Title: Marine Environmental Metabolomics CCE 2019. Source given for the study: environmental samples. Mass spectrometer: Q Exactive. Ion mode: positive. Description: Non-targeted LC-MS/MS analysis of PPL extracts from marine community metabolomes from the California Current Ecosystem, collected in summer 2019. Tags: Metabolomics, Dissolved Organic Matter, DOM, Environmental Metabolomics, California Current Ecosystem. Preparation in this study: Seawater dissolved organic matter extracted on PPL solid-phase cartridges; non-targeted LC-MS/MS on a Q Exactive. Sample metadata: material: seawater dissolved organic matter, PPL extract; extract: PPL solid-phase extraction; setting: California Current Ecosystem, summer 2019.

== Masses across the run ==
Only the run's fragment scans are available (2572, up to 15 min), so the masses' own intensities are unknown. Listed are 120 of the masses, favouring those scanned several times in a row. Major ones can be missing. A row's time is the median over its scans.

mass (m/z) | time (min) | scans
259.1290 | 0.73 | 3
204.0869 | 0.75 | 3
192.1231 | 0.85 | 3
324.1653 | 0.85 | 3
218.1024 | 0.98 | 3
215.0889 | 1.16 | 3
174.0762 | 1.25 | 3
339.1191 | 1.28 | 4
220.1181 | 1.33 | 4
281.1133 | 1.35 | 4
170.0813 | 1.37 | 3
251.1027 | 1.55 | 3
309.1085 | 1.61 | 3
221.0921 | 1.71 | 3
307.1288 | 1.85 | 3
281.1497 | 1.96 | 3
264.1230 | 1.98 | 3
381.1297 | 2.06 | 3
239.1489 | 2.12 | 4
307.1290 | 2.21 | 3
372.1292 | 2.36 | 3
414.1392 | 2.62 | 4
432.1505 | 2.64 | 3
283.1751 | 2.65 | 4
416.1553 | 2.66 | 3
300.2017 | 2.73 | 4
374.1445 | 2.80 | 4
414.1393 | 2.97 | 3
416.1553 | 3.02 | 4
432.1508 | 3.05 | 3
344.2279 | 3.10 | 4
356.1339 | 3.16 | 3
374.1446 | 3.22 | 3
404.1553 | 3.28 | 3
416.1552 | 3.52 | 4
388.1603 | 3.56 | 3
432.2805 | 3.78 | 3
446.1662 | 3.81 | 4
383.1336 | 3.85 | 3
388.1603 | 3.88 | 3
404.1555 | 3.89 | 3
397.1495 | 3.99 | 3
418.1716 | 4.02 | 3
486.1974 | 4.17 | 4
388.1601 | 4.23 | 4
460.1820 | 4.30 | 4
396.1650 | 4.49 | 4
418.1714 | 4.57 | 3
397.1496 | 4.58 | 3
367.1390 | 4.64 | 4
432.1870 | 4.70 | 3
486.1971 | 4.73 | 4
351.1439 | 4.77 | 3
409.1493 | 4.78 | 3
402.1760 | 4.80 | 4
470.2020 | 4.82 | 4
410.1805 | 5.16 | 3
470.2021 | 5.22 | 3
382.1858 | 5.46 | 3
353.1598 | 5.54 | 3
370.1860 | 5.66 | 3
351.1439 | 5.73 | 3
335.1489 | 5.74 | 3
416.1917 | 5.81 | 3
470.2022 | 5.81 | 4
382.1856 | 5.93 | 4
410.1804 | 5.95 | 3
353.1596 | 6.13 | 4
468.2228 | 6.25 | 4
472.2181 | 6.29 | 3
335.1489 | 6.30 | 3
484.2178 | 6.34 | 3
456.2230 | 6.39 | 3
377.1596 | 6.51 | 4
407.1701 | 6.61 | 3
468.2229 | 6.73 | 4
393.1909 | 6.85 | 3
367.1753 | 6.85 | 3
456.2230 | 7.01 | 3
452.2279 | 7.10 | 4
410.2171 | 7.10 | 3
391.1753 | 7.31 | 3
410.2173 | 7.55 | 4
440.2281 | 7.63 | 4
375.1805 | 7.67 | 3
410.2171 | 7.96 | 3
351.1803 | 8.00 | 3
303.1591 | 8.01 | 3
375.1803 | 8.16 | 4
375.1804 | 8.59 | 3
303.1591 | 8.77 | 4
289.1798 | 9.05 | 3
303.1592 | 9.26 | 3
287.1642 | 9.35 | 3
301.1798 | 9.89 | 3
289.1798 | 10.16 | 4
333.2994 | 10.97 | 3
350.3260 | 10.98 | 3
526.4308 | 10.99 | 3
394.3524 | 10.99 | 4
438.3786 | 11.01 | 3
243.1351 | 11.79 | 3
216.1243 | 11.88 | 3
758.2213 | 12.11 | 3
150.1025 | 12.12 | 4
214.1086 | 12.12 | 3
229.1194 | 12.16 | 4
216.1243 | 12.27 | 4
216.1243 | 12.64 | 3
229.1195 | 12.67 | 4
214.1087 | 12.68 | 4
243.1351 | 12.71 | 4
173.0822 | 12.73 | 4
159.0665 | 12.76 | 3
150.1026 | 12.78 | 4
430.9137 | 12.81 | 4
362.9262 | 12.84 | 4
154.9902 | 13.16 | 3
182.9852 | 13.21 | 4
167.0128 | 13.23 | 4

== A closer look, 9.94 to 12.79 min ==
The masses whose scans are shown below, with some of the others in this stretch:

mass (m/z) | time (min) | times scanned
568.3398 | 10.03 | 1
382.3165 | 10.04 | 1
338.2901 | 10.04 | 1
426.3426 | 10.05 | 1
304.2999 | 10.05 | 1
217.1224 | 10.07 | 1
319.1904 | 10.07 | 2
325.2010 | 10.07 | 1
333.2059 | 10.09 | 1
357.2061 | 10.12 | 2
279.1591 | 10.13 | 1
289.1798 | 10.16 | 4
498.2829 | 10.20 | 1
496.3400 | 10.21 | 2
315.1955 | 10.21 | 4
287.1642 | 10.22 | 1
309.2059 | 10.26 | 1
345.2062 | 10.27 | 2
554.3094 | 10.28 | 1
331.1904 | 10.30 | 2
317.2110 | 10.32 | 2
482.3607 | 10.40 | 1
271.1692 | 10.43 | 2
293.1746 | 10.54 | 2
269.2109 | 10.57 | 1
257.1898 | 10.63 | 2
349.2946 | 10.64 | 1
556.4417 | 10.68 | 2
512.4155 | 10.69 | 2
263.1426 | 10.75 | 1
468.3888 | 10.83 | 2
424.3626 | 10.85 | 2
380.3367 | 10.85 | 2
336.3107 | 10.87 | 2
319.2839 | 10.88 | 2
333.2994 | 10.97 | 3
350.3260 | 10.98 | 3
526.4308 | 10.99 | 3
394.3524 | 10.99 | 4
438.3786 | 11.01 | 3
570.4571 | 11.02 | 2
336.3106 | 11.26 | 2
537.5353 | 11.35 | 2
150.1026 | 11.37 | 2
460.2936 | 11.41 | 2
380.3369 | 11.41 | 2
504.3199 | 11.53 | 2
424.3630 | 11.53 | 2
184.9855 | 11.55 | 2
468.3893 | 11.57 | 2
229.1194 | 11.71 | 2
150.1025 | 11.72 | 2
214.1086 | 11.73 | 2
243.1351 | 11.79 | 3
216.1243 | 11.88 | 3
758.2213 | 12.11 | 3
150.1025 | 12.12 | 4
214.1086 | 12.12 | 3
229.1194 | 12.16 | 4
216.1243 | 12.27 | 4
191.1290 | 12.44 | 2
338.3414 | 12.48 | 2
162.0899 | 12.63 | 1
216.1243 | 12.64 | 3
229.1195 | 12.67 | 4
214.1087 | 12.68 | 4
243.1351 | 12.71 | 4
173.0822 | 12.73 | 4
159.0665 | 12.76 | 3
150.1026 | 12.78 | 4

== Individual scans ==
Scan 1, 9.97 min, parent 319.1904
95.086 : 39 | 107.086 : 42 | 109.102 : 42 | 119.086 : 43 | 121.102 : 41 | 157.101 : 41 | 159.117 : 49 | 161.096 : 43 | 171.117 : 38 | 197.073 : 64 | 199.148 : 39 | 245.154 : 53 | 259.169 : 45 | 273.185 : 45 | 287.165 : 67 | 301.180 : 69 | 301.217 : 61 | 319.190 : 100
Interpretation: The ion is C19H27O4+.
Annotated peaks:
95.086 C7H11+
107.086 C8H11+
109.102 C8H13+
119.086 C9H11+
121.102 C9H13+
159.117 C12H15+
161.096 C11H13O+
171.117 C13H15+
199.148 C15H19+
245.154 C16H21O2+
273.185 C18H25O2+
287.165 C18H23O3+
301.180 C19H25O3+
319.190 C19H27O4+ (precursor)

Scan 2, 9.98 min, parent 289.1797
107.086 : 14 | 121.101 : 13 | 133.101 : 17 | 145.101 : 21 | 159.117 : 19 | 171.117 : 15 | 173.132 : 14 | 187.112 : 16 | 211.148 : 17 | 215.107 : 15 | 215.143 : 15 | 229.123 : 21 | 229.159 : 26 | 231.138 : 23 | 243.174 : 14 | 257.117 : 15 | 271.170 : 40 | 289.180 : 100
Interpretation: The ion is C18H25O3+.
Annotated peaks:
107.086 C8H11+
121.101 C9H13+
133.101 C10H13+
159.117 C12H15+
171.117 C13H15+
173.132 C13H17+
187.112 C13H15O+
215.107 C14H15O2+
229.123 C15H17O2+
229.159 C16H21O+
231.138 C15H19O2+
243.174 C17H23O+
271.170 C18H23O2+
289.180 C18H25O3+ (precursor)

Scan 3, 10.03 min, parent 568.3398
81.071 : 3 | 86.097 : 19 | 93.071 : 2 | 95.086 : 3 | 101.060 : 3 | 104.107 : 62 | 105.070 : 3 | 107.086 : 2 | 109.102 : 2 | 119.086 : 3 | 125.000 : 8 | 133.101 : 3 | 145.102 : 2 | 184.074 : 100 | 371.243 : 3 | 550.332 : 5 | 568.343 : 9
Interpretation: lysophosphatidylcholine; LPC 22:6; C30H50NO7P; [M+H]+.
Annotated peaks:
86.097 C5H12N+
104.107 C5H14NO+
125.000 C2H6O4P+
184.074 C5H15NO4P+
550.332 C30H49NO6P+
568.343 C30H51NO7P+ (precursor)

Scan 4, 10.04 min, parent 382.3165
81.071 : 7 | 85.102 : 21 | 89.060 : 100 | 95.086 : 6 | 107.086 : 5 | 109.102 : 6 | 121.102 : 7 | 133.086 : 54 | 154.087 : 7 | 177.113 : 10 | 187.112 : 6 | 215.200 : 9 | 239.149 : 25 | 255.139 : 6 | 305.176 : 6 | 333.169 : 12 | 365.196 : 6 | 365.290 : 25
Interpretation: C19H44NO6+; most likely C19H40O6 as [M+NH4]+. No structure assigned. Class: Organooxygen compounds.
Annotated peaks:
81.071 C6H9+
85.102 C6H13+
89.060 C4H9O2+
95.086 C7H11+
107.086 C8H11+
109.102 C8H13+
121.102 C9H13+
133.086 C6H13O3+
154.087 C8H12NO2+
177.113 C8H17O4+
239.149 C10H23O6+
365.290 C19H41O6+

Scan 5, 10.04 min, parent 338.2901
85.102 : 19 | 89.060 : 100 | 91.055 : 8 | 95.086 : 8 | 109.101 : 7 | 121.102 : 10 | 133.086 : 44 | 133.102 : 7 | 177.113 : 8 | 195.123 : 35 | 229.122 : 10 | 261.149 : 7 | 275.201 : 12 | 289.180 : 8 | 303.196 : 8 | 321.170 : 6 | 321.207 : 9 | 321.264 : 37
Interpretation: C17H40NO5+; most likely C17H36O5 as [M+NH4]+. No structure assigned. Class: Organooxygen compounds.
Annotated peaks:
85.102 C6H13+
91.055 C7H7+
95.086 C7H11+
109.101 C8H13+
121.102 C9H13+
133.102 C10H13+
195.123 C8H19O5+
321.264 C17H37O5+
Structure candidates for C17H36O5 [M+NH4]+, most likely first:
2-[2-[2-(2-nonoxyethoxy)ethoxy]ethoxy]ethanol, CCCCCCCCCOCCOCCOCCOCCO, p=0.34
2-[2-[2-[2-(7-methyloctoxy)ethoxy]ethoxy]ethoxy]ethanol, CC(C)CCCCCCOCCOCCOCCOCCO, p=0.06
other, p=0.60

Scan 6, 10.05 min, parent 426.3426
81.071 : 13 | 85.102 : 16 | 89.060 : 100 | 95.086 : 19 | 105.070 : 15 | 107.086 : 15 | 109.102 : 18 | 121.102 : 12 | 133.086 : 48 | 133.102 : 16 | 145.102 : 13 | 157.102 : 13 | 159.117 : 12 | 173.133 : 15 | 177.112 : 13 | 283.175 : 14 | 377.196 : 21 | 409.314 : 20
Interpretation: C21H48NO7+; most likely C21H44O7 as [M+NH4]+. No structure assigned. Class: Organooxygen compounds.
Annotated peaks:
81.071 C6H9+
85.102 C6H13+
89.060 C4H9O2+
95.086 C7H11+
105.070 C8H9+
107.086 C8H11+
109.102 C8H13+
121.102 C9H13+
133.086 C6H13O3+
133.102 C10H13+
159.117 C12H15+
173.133 C13H17+
177.112 C8H17O4+
283.175 C12H27O7+
Structure candidates for C21H44O7 [M+NH4]+, most likely first:
CCCCCCCCCOCCOCCOCCOCCOCCOCCO, p=0.26
other, p=0.74

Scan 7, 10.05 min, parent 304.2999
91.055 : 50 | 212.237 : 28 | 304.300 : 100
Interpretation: Benzododecinium, CCCCCCCCCCCC[N+](C)(C)Cc1ccccc1 or a close isomer (C21H38N, [M]+). Class: Benzene and substituted derivatives.
Annotated peaks:
91.055 C7H7+
212.237 C14H30N+
304.300 C21H38N+ (precursor)

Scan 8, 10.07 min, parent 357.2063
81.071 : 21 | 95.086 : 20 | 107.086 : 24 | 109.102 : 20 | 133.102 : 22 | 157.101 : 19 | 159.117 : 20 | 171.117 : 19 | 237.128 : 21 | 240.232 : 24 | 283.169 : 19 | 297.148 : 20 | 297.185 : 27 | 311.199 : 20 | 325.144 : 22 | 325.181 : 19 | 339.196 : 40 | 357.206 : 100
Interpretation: The ion is C22H29O4+.
Annotated peaks:
81.071 C6H9+
95.086 C7H11+
107.086 C8H11+
109.102 C8H13+
133.102 C10H13+
159.117 C12H15+
171.117 C13H15+
237.128 C17H17O+
283.169 C19H23O2+
297.185 C20H25O2+
325.181 C21H25O3+
339.196 C22H27O3+
357.206 C22H29O4+ (precursor)

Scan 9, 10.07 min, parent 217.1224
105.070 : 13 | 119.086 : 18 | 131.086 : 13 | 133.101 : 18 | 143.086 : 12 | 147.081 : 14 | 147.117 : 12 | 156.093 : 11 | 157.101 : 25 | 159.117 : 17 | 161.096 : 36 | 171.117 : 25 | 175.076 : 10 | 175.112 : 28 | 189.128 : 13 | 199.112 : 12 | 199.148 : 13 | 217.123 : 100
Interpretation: The ion is C14H17O2+.
Annotated peaks:
105.070 C8H9+
119.086 C9H11+
131.086 C10H11+
133.101 C10H13+
143.086 C11H11+
147.081 C10H11O+
147.117 C11H15+
156.093 C12H12+•
159.117 C12H15+
161.096 C11H13O+
171.117 C13H15+
175.076 C11H11O2+
175.112 C12H15O+
189.128 C13H17O+
199.112 C14H15O+
217.123 C14H17O2+ (precursor)

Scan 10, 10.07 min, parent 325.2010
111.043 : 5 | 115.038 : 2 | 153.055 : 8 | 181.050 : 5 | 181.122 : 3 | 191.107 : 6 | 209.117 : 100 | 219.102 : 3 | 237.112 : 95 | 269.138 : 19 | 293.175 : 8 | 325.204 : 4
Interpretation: C18H29O5+; most likely C18H28O5 as [M+H]+. No structure assigned.
Annotated peaks:
153.055 C8H9O3+
181.050 C9H9O4+
191.107 C12H15O2+
209.117 C12H17O3+
237.112 C13H17O4+
269.138 C14H21O5+
293.175 C17H25O4+
325.204 C18H29O5+ (precursor)

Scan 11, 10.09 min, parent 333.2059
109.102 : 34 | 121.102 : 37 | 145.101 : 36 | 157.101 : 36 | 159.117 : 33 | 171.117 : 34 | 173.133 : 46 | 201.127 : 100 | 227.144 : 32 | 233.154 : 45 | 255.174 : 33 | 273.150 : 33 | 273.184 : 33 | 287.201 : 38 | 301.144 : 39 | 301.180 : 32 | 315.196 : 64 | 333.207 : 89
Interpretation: The ion is C20H29O4+.
Annotated peaks:
109.102 C8H13+
121.102 C9H13+
159.117 C12H15+
171.117 C13H15+
173.133 C13H17+
201.127 C14H17O+
227.144 C16H19O+
233.154 C15H21O2+
273.150 C17H21O3+
287.201 C19H27O2+
301.180 C19H25O3+
315.196 C20H27O3+
333.207 C20H29O4+ (precursor)

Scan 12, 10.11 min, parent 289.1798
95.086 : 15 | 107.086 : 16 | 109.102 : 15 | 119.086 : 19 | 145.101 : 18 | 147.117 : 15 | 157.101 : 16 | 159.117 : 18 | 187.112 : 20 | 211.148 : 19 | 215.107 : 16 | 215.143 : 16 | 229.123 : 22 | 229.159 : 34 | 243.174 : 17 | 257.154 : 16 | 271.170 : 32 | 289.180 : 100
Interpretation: The ion is C18H25O3+.
Annotated peaks:
95.086 C7H11+
107.086 C8H11+
109.102 C8H13+
119.086 C9H11+
147.117 C11H15+
159.117 C12H15+
187.112 C13H15O+
211.148 C16H19+
215.107 C14H15O2+
215.143 C15H19O+
229.123 C15H17O2+
229.159 C16H21O+
243.174 C17H23O+
257.154 C17H21O2+
271.170 C18H23O2+
289.180 C18H25O3+ (precursor)

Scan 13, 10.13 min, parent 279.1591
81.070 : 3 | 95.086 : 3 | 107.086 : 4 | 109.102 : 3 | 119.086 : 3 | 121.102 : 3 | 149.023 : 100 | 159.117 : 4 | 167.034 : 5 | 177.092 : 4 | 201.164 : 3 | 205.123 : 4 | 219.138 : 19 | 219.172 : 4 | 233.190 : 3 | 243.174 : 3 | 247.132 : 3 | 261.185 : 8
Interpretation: C16H23O4+; most likely C16H22O4 as [M+H]+. No structure assigned. Class: Benzene and substituted derivatives.
Annotated peaks:
149.023 C8H5O3+
159.117 C12H15+
167.034 C8H7O4+
177.092 C11H13O2+
219.138 C14H19O2+
Structure candidates for C16H22O4 [M+H]+, most likely first:
Dibutyl phthalate, CCCCOC(=O)c1ccccc1C(=O)OCCCC, p=0.29
Di-tert-butyl phthalate, CC(C)(C)OC(=O)c1ccccc1C(=O)OC(C)(C)C, p=0.10
Diisobutyl phthalate, CC(C)COC(=O)c1ccccc1C(=O)OCC(C)C, p=0.07
di-sec-butyl phthalate, CCC(C)OC(=O)c1ccccc1C(=O)OC(C)CC, p=0.05
MEHP, CCCCC(CC)COC(=O)c1ccccc1C(=O)O, p=0.04
other, p=0.45

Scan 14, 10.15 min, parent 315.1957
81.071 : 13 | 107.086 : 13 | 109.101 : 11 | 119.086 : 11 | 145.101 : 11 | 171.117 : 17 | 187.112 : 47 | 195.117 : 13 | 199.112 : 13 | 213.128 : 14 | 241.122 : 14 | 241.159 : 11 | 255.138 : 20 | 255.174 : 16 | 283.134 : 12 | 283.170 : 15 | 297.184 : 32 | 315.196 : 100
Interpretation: The ion is C20H27O3+.
Annotated peaks:
81.071 C6H9+
107.086 C8H11+
109.101 C8H13+
119.086 C9H11+
171.117 C13H15+
187.112 C13H15O+
195.117 C15H15+
199.112 C14H15O+
213.128 C15H17O+
241.159 C17H21O+
255.138 C17H19O2+
283.170 C19H23O2+
315.196 C20H27O3+ (precursor)

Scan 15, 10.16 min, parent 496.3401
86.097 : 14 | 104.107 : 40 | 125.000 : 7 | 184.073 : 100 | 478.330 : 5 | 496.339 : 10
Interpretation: Fragments are those of a lysophosphatidylcholine. Mass fits LPC 16:0, C24H50NO7P, as [M+H]+. Branching and the place of the chain on the backbone are not determined.
Annotated peaks:
86.097 C5H12N+
104.107 C5H14NO+
125.000 C2H6O4P+
184.073 C5H15NO4P+
478.330 C24H49NO6P+
496.339 C24H51NO7P+ (precursor)

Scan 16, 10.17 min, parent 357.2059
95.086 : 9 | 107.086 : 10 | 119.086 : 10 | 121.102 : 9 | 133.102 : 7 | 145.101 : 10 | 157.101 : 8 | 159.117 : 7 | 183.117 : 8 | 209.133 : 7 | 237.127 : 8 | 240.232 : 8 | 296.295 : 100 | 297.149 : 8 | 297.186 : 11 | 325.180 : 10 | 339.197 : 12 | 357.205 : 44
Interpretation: The ion is C22H29O4+. Much of the strong signal is not assigned to this ion.

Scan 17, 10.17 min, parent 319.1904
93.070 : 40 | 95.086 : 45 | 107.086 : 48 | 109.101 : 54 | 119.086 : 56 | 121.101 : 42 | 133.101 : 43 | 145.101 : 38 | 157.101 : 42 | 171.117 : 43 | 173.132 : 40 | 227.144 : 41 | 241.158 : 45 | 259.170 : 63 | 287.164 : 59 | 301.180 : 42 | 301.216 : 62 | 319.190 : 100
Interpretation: The ion is C19H27O4+.
Annotated peaks:
93.070 C7H9+
95.086 C7H11+
107.086 C8H11+
109.101 C8H13+
119.086 C9H11+
121.101 C9H13+
133.101 C10H13+
171.117 C13H15+
173.132 C13H17+
227.144 C16H19O+
259.170 C17H23O2+
319.190 C19H27O4+ (precursor)

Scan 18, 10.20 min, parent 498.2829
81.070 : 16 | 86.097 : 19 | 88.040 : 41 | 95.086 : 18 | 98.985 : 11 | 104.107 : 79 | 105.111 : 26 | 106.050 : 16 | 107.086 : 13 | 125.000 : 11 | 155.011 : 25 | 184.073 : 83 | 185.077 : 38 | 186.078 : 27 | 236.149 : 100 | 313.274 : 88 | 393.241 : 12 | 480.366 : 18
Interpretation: Likely the lipid LPS 16:0 (C22H44NO9P, [M+H]+).
Annotated peaks:
81.070 C6H9+
86.097 C5H12N+
88.040 C3H6NO2+
95.086 C7H11+
98.985 H4O4P+
104.107 C5H14NO+
106.050 C3H8NO3+
107.086 C8H11+
125.000 C2H6O4P+
155.011 C3H8O5P+
184.073 C5H15NO4P+
236.149 C10H22NO5+
313.274 C19H37O3+
393.241 C19H38O6P+

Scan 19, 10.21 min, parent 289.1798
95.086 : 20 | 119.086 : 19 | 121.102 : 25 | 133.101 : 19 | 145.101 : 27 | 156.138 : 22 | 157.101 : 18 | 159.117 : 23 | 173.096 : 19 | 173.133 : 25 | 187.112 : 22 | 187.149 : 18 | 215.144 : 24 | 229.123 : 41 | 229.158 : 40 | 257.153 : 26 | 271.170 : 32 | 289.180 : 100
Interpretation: The ion is C18H25O3+.
Annotated peaks:
95.086 C7H11+
119.086 C9H11+
121.102 C9H13+
133.101 C10H13+
159.117 C12H15+
173.133 C13H17+
187.112 C13H15O+
187.149 C14H19+
215.144 C15H19O+
229.123 C15H17O2+
271.170 C18H23O2+
289.180 C18H25O3+ (precursor)

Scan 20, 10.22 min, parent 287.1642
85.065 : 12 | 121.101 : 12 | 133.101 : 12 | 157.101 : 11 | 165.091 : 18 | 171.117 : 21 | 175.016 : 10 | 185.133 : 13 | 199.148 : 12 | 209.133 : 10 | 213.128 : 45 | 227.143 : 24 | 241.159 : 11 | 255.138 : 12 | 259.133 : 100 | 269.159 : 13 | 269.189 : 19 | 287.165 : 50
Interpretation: The ion is C18H23O3+.
Annotated peaks:
85.065 C5H9O+
121.101 C9H13+
133.101 C10H13+
165.091 C10H13O2+
171.117 C13H15+
185.133 C14H17+
199.148 C15H19+
209.133 C16H17+
213.128 C15H17O+
227.143 C16H19O+
241.159 C17H21O+
255.138 C17H19O2+
259.133 C16H19O3+
287.165 C18H23O3+ (precursor)

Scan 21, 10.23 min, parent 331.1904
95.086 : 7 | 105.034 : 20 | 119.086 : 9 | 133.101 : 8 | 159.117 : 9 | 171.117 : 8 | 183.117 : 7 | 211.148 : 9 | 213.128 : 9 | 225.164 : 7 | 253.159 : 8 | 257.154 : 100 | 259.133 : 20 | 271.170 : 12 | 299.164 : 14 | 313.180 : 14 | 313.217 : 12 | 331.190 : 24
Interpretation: The ion is C20H27O4+.
Annotated peaks:
95.086 C7H11+
105.034 C7H5O+
119.086 C9H11+
133.101 C10H13+
159.117 C12H15+
171.117 C13H15+
183.117 C14H15+
213.128 C15H17O+
225.164 C17H21+
253.159 C18H21O+
257.154 C17H21O2+
271.170 C18H23O2+
299.164 C19H23O3+
313.180 C20H25O3+
331.190 C20H27O4+ (precursor)

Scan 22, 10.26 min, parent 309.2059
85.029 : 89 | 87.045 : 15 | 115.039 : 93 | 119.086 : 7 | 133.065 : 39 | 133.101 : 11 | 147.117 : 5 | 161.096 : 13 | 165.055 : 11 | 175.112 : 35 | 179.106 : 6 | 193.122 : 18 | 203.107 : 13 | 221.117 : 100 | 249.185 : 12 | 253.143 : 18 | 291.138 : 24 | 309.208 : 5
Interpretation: The ion is C18H29O4+.
Annotated peaks:
85.029 C4H5O2+
87.045 C4H7O2+
115.039 C5H7O3+
119.086 C9H11+
133.065 C9H9O+
133.101 C10H13+
147.117 C11H15+
161.096 C11H13O+
165.055 C9H9O3+
175.112 C12H15O+
179.106 C11H15O2+
193.122 C12H17O2+
221.117 C13H17O3+
249.185 C16H25O2+
309.208 C18H29O4+ (precursor)

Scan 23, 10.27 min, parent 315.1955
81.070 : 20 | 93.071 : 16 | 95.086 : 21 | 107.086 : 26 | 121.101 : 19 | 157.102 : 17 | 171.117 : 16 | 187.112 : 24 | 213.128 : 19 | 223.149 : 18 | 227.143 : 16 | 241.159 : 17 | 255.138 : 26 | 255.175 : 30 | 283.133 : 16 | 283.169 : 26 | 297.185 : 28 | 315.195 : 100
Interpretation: The ion is C20H27O3+.
Annotated peaks:
81.070 C6H9+
93.071 C7H9+
95.086 C7H11+
107.086 C8H11+
121.101 C9H13+
171.117 C13H15+
187.112 C13H15O+
213.128 C15H17O+
223.149 C17H19+
241.159 C17H21O+
255.138 C17H19O2+
255.175 C18H23O+
297.185 C20H25O2+
315.195 C20H27O3+ (precursor)

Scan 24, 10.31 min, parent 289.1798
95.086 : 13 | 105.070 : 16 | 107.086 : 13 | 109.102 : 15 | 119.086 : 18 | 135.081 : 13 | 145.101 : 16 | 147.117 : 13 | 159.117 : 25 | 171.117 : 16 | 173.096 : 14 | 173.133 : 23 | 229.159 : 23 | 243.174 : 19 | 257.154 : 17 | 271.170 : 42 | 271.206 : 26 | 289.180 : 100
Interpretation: The ion is C18H25O3+.
Annotated peaks:
95.086 C7H11+
105.070 C8H9+
107.086 C8H11+
109.102 C8H13+
119.086 C9H11+
135.081 C9H11O+
147.117 C11H15+
159.117 C12H15+
171.117 C13H15+
173.133 C13H17+
229.159 C16H21O+
243.174 C17H23O+
257.154 C17H21O2+
271.170 C18H23O2+
289.180 C18H25O3+ (precursor)

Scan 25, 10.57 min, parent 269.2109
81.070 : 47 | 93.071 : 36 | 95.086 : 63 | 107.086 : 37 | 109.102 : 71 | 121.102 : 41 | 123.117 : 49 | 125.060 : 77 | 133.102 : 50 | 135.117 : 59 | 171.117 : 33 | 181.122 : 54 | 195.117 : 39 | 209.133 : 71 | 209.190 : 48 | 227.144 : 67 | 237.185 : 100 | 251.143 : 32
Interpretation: C16H29O3+; most likely C16H28O3 as [M+H]+. No structure assigned. This scan alone may not settle the call.
Annotated peaks:
81.070 C6H9+
93.071 C7H9+
95.086 C7H11+
107.086 C8H11+
109.102 C8H13+
121.102 C9H13+
123.117 C9H15+
125.060 C7H9O2+
133.102 C10H13+
135.117 C10H15+
171.117 C13H15+
181.122 C11H17O2+
209.190 C14H25O+
237.185 C15H25O2+

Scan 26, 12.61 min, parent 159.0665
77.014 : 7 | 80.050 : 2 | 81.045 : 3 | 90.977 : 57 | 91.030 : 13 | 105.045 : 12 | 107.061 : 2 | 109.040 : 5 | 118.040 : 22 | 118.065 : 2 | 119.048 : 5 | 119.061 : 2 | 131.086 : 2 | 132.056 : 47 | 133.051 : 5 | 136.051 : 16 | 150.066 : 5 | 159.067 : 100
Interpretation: The ion is C8H7N4+.
Annotated peaks:
77.014 C4HN2+
81.045 C4H5N2+
91.030 C5H3N2+
105.045 C6H5N2+
118.040 C6H4N3+
119.061 C7H7N2+
132.056 C7H6N3+
133.051 C6H5N4+
159.067 C8H7N4+ (precursor)

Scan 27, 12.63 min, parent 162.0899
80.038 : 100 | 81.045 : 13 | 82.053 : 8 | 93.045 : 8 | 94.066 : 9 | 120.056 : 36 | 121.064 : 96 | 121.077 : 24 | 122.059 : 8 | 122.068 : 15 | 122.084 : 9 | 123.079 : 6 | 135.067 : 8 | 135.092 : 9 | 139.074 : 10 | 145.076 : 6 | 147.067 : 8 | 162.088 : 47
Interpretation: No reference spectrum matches. No confident formula. Low-mass fragments fit 147.067 C7H7N4+, 135.067 C6H7N4+, 121.077 C7H9N2+, 120.056 C6H6N3+, 94.066 C6H8N+, 93.045 C5H5N2+.

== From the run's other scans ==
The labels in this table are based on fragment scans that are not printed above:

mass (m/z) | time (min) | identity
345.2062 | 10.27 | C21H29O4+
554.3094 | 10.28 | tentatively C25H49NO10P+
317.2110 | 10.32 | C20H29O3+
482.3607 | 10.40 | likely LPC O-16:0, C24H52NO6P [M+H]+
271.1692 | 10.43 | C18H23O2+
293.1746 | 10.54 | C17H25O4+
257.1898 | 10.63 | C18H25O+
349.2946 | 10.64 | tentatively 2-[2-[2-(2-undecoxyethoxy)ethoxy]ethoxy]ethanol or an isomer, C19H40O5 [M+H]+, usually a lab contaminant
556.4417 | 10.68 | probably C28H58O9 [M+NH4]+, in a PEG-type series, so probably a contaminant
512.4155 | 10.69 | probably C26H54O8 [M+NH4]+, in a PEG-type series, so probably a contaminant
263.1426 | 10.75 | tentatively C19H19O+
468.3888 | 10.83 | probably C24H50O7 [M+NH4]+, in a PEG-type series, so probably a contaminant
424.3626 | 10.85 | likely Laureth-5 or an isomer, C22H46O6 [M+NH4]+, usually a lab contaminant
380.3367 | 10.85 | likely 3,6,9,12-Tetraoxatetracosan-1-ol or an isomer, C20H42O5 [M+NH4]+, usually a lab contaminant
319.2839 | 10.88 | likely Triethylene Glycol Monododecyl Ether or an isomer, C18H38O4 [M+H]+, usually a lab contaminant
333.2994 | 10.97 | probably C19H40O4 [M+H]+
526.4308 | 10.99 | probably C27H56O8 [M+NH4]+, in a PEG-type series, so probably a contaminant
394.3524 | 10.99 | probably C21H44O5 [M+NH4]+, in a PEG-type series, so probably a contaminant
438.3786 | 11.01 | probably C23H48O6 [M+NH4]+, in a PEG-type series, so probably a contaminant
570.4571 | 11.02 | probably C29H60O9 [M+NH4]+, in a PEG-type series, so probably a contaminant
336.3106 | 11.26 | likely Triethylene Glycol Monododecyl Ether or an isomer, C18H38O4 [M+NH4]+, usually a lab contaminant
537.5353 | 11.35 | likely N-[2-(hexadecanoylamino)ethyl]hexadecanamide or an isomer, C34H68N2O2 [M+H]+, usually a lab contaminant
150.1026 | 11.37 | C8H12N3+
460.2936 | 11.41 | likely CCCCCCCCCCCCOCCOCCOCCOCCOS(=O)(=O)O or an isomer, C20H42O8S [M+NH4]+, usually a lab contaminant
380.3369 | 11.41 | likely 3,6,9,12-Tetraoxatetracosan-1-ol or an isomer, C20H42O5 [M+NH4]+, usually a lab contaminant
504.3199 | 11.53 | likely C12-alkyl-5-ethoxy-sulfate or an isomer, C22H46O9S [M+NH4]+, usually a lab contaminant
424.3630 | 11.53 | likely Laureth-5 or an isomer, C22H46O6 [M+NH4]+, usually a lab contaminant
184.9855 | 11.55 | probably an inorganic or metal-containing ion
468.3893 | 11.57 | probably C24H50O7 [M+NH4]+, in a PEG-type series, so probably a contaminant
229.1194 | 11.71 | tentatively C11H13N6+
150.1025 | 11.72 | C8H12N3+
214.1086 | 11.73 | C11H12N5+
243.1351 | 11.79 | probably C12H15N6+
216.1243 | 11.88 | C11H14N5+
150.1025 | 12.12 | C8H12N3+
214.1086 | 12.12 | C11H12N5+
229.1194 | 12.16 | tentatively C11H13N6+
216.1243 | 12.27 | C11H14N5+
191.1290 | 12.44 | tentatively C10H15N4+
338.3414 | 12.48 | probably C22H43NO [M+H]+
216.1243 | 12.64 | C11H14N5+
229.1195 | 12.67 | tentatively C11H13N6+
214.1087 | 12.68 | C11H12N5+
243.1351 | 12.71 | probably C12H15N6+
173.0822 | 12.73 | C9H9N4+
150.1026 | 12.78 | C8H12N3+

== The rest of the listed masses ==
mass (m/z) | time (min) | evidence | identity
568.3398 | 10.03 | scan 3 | LPC 22:6, C30H50NO7P [M+H]+
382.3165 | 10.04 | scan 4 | probably C19H40O6 [M+NH4]+, in a PEG-type series, so probably a contaminant
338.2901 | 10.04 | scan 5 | probably C17H36O5 [M+NH4]+, in a PEG-type series, so probably a contaminant
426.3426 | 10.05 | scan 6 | probably C21H44O7 [M+NH4]+, in a PEG-type series, so probably a contaminant
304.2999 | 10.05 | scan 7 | Benzododecinium or an isomer, C21H38N [M]+, usually a lab contaminant
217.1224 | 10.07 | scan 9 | C14H17O2+
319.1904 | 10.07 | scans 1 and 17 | C19H27O4+
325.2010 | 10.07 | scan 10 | probably C18H28O5 [M+H]+
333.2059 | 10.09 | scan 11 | C20H29O4+
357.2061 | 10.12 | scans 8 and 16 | C22H29O4+
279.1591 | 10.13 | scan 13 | probably C16H22O4 [M+H]+
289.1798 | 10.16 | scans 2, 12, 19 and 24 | C18H25O3+
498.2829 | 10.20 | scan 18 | likely LPS 16:0, C22H44NO9P [M+H]+
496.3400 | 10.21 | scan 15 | LPC 16:0, C24H50NO7P [M+H]+
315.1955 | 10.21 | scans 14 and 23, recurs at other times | C20H27O3+ (perhaps background, or a peak's tail)
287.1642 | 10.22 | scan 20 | C18H23O3+
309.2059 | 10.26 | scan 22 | C18H29O4+
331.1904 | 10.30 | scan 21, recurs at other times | C20H27O4+ (perhaps background, or a peak's tail)
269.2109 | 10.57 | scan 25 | probably C16H28O3 [M+H]+
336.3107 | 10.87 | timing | probably [M+NH4]+ of the molecule that gives 319.2839 (likely Triethylene Glycol Monododecyl Ether or an isomer), usually a lab contaminant
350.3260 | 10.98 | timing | probably [M+NH4]+ of the molecule that gives 333.2994 (C19H40O4)
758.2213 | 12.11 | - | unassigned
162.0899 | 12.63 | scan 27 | unassigned
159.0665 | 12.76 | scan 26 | C8H7N4+

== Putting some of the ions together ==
- At 10.88 min, 2 masses probably come from one molecule, likely Triethylene Glycol Monododecyl Ether or an isomer (C18H38O4), usually a lab contaminant: 319.2839 [M+H]+ and 336.3107 [M+NH4]+.
- At 10.97 min, 2 masses probably come from one molecule, C19H40O4: 333.2994 [M+H]+ and 350.3260 [M+NH4]+.